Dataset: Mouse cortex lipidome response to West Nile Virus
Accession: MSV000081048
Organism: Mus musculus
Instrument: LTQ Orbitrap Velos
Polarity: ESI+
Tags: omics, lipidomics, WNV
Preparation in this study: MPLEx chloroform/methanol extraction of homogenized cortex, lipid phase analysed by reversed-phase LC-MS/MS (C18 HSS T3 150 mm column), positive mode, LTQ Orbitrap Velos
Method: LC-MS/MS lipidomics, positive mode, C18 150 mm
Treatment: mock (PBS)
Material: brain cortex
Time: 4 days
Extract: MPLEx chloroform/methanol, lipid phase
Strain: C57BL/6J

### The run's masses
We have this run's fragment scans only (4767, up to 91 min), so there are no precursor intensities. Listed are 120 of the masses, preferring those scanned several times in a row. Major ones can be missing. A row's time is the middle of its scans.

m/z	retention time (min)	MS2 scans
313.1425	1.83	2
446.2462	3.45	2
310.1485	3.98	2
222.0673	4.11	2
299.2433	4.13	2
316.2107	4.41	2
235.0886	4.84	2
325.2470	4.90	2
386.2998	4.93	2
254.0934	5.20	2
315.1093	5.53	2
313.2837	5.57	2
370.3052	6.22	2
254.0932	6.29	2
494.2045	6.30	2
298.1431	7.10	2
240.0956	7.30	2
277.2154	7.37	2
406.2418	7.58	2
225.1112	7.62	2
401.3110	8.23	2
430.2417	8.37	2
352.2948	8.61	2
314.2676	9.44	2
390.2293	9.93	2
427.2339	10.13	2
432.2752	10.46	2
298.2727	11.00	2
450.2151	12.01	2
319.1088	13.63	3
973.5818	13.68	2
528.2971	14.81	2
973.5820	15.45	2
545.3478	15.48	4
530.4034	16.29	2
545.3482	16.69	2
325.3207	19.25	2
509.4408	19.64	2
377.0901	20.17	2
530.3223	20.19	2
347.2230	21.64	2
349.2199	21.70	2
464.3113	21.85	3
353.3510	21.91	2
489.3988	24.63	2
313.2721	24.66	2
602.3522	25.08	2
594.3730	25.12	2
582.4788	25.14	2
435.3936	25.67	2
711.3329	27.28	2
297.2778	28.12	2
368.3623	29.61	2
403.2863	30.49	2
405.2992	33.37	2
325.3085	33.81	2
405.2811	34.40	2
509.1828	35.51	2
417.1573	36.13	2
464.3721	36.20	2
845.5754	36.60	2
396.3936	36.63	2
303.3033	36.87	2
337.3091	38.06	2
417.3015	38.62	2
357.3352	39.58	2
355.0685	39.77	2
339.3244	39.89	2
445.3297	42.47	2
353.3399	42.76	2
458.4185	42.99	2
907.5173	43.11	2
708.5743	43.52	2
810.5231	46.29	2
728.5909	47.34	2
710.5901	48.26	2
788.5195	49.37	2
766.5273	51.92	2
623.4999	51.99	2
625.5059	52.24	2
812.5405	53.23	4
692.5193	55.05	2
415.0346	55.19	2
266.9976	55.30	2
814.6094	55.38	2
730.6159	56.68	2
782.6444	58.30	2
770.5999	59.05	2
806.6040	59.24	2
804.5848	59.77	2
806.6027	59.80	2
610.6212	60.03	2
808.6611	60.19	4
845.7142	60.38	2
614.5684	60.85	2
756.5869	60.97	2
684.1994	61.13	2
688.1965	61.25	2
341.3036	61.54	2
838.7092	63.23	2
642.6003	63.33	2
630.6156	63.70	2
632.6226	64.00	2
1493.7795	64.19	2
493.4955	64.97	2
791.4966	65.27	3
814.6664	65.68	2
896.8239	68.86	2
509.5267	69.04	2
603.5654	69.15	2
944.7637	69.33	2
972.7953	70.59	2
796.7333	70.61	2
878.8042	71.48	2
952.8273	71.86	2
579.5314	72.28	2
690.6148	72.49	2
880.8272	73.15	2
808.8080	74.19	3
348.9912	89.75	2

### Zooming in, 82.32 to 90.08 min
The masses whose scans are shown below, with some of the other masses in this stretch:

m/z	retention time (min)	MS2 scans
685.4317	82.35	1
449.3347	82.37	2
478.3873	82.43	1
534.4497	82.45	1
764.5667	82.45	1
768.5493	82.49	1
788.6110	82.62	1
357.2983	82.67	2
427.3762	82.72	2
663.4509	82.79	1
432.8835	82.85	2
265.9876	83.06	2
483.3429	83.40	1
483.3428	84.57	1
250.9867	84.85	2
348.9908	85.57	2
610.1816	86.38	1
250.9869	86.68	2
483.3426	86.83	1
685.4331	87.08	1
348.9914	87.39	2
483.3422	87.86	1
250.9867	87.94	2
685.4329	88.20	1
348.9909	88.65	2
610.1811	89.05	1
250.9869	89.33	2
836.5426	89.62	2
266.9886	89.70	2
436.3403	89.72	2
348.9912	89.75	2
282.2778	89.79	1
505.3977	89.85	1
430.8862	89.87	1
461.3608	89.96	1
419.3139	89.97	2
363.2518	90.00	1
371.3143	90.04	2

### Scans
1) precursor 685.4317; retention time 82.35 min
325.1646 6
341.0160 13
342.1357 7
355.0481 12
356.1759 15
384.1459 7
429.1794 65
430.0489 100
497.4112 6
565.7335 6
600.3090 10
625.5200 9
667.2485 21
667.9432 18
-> The ion is C42H63NaO4P+. Another ion of the same compound would help confirm this.

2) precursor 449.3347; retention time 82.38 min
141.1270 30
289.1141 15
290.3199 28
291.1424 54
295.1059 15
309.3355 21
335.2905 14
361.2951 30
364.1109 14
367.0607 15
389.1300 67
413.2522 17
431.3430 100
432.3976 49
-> Ion formula probably C26H45N2O4+. A better scan would help confirm this.

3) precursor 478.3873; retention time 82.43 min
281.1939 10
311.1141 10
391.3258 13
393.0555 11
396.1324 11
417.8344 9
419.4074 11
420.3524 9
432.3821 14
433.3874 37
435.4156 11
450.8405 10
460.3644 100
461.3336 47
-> Mass differences fit CH2O2 to 432.3821. No confident formula. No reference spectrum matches.

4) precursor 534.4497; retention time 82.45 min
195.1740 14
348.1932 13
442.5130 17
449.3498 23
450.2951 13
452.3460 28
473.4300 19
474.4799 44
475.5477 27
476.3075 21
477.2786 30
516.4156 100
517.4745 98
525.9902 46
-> Ion formula probably C33H60NO4+.

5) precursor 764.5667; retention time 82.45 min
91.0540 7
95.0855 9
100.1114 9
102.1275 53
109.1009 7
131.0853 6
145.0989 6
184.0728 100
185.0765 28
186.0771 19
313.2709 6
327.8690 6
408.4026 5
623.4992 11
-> Fragments with one fitting formula: 131.0853 C10H11+, 109.1009 C8H13+, 102.1275 C6H16N+, 100.1114 C6H14N+, 95.0855 C7H11+, 91.0540 C7H7+. No confident formula. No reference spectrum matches.

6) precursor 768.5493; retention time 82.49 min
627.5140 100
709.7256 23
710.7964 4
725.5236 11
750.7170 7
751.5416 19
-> Tentatively the lipid PE 38:4 (C43H78NO8P, [M+H]+). A better scan would help confirm this. Estimated probability 0.69.

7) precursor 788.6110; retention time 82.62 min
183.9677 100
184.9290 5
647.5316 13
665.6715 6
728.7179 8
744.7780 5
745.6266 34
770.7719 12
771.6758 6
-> Ion formula probably C44H87NO8P+. A better scan would help confirm this.

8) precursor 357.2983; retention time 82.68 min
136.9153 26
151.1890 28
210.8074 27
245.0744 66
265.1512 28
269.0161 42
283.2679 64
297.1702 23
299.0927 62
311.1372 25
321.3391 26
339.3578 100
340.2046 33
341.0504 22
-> Ion formula probably C21H41O4+. A better scan would help confirm this. Some main peaks are unassigned, so the spectrum may be mixed.

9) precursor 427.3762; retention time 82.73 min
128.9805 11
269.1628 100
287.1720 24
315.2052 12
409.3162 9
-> The ion is C26H51O4+. A better scan would help confirm this. Some main peaks are unassigned, so the spectrum may be mixed.

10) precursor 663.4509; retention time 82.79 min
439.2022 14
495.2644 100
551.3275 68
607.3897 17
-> [M+H]+ of C42H63O4P, probably Tris(2,4-di-tert-butylphenyl)phosphate, CC(C)(C)c1ccc(OP(=O)(Oc2ccc(C(C)(C)C)cc2C(C)(C)C)Oc2ccc(C(C)(C)C)cc2C(C)(C)C)c(C(C)(C)C)c1. Estimated probability 0.80.
Fragment ions:
- 607.3897: C38H56O4P+ (C4H8 lost)
- 551.3275: C34H48O4P+
- 495.2644: C30H40O4P+
- 439.2022: C26H32O4P+
Chance of each structure for C42H63O4P [M+H]+:
- Tris(2,4-di-tert-butylphenyl)phosphate, CC(C)(C)c1ccc(OP(=O)(Oc2ccc(C(C)(C)C)cc2C(C)(C)C)Oc2ccc(C(C)(C)C)cc2C(C)(C)C)c(C(C)(C)C)c1, p=80%
- tris(3,5-ditert-butylphenyl) phosphate, CC(C)(C)c1cc(OP(=O)(Oc2cc(C(C)(C)C)cc(C(C)(C)C)c2)Oc2cc(C(C)(C)C)cc(C(C)(C)C)c2)cc(C(C)(C)C)c1, p=4%
- not listed, p=16%

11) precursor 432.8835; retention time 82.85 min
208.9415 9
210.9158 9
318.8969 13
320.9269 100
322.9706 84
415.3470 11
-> Reads as inorganic or metal-containing ion. A better scan would help confirm this. Estimated probability 0.78.

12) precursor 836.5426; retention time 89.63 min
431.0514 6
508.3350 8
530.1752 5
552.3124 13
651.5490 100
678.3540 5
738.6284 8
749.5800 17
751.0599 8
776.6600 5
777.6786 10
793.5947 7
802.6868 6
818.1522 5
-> Tentatively the lipid PS 40:6 (C46H78NO10P, [M+H]+). A better scan would help confirm this. Estimated probability 0.63.

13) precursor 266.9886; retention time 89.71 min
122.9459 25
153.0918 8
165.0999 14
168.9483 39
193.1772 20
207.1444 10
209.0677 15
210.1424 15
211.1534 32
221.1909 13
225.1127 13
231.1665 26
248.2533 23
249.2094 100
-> Reads as inorganic or metal-containing ion. A better scan would help confirm this. Estimated probability 0.78.

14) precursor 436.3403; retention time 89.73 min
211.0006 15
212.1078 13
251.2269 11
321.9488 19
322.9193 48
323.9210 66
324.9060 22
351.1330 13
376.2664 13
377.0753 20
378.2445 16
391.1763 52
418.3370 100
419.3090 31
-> Ion formula probably C26H46NO4+. Some main peaks are unassigned, so the spectrum may be mixed.

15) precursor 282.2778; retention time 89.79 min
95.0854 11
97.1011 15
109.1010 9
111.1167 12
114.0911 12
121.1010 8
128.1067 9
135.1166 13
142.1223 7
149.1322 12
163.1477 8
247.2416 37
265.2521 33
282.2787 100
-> Tentatively the lipid FA 18:1 amide (C18H35NO, [M+H]+). Estimated probability 0.53.
Fragment ions:
- 282.2787: precursor
- 265.2521: C18H33O+ (NH3 lost)
- 247.2416: C18H31+ (H2O + NH3 lost)
- 149.1322: C11H17+
- 142.1223: C8H16NO+
- 135.1166: C10H15+
- 128.1067: C7H14NO+
- 121.1010: C9H13+
- 114.0911: C6H12NO+
- 111.1167: C8H15+
- 109.1010: C8H13+
- 97.1011: C7H13+
- 95.0854: C7H11+

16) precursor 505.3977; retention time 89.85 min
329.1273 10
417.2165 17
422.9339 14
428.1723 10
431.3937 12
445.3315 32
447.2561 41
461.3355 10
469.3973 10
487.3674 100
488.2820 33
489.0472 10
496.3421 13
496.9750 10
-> Ion formula probably C30H53N2O4+. A better scan would help confirm this.

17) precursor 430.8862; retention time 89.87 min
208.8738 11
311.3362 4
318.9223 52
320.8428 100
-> Reads as inorganic or metal-containing ion. A better scan would help confirm this. Estimated probability 0.78.

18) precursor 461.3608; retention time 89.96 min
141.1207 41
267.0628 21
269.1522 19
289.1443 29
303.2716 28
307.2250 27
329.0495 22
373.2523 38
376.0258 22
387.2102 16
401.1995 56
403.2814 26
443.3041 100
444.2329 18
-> Ion formula probably C29H49O4+.

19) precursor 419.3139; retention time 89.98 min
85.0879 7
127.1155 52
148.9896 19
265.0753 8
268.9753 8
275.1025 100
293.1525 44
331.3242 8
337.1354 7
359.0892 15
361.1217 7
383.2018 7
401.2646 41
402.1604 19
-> Ion formula probably C26H43O4+. A better scan would help confirm this. Some main peaks are unassigned, so the spectrum may be mixed.

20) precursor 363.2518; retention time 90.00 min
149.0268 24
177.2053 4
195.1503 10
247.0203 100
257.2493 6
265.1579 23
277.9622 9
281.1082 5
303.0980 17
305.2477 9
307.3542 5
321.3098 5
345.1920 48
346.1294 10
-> The ion is C22H35O4+. A better scan would help confirm this. Some main peaks are unassigned, so the spectrum may be mixed.

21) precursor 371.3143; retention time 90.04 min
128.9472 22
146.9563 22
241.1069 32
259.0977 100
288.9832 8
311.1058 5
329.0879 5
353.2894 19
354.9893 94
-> The ion is C22H43O4+. A better scan would help confirm this. Some main peaks are unassigned, so the spectrum may be mixed.

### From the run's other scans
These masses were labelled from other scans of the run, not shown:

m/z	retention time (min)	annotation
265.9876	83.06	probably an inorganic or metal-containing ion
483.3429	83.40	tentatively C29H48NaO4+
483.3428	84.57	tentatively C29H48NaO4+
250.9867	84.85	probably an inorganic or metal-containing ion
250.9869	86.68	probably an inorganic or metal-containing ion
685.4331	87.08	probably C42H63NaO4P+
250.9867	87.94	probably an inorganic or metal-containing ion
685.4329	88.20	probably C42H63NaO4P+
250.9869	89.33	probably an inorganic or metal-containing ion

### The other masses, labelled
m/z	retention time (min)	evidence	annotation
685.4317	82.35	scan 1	probably C42H63NaO4P+
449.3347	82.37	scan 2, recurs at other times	tentatively C26H45N2O4+ (perhaps background, or a peak's tail)
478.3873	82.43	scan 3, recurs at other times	not assigned (perhaps background, or a peak's tail)
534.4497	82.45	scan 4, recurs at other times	tentatively C33H60NO4+ (perhaps background, or a peak's tail)
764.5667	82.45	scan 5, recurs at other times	not assigned (perhaps background, or a peak's tail)
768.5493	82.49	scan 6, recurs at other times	tentatively PE 38:4, C43H78NO8P [M+H]+ (perhaps background, or a peak's tail)
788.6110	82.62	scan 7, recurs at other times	tentatively C44H87NO8P+ (perhaps background, or a peak's tail)
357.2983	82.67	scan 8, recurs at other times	tentatively C21H41O4+ (the spectrum may be mixed) (perhaps background, or a peak's tail)
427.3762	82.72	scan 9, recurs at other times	probably C26H51O4+ (the spectrum may be mixed) (perhaps background, or a peak's tail)
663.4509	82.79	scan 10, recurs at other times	likely Tris(2,4-di-tert-butylphenyl)phosphate, C42H63O4P [M+H]+, usually a lab contaminant (perhaps background, or a peak's tail)
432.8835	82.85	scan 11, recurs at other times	probably an inorganic or metal-containing ion (perhaps background, or a peak's tail)
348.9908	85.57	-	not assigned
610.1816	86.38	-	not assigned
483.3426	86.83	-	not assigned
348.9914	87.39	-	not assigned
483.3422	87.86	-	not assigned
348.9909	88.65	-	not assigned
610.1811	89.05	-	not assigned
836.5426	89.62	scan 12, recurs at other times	tentatively PS 40:6, C46H78NO10P [M+H]+ (perhaps background, or a peak's tail)
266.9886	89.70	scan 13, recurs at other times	probably an inorganic or metal-containing ion (perhaps background, or a peak's tail)
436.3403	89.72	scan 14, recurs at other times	tentatively C26H46NO4+ (the spectrum may be mixed) (perhaps background, or a peak's tail)
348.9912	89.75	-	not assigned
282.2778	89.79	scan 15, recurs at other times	tentatively FA 18:1 amide, C18H35NO [M+H]+, usually a lab contaminant (perhaps background, or a peak's tail)
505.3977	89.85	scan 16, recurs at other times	tentatively C30H53N2O4+ (perhaps background, or a peak's tail)
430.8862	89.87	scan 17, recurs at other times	probably an inorganic or metal-containing ion (perhaps background, or a peak's tail)
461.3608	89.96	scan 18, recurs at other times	tentatively C29H49O4+ (perhaps background, or a peak's tail)
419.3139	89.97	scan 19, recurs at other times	tentatively C26H43O4+ (the spectrum may be mixed) (perhaps background, or a peak's tail)
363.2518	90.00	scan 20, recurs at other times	probably C22H35O4+ (the spectrum may be mixed) (perhaps background, or a peak's tail)
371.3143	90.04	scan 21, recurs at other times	probably C22H43O4+ (the spectrum may be mixed) (perhaps background, or a peak's tail)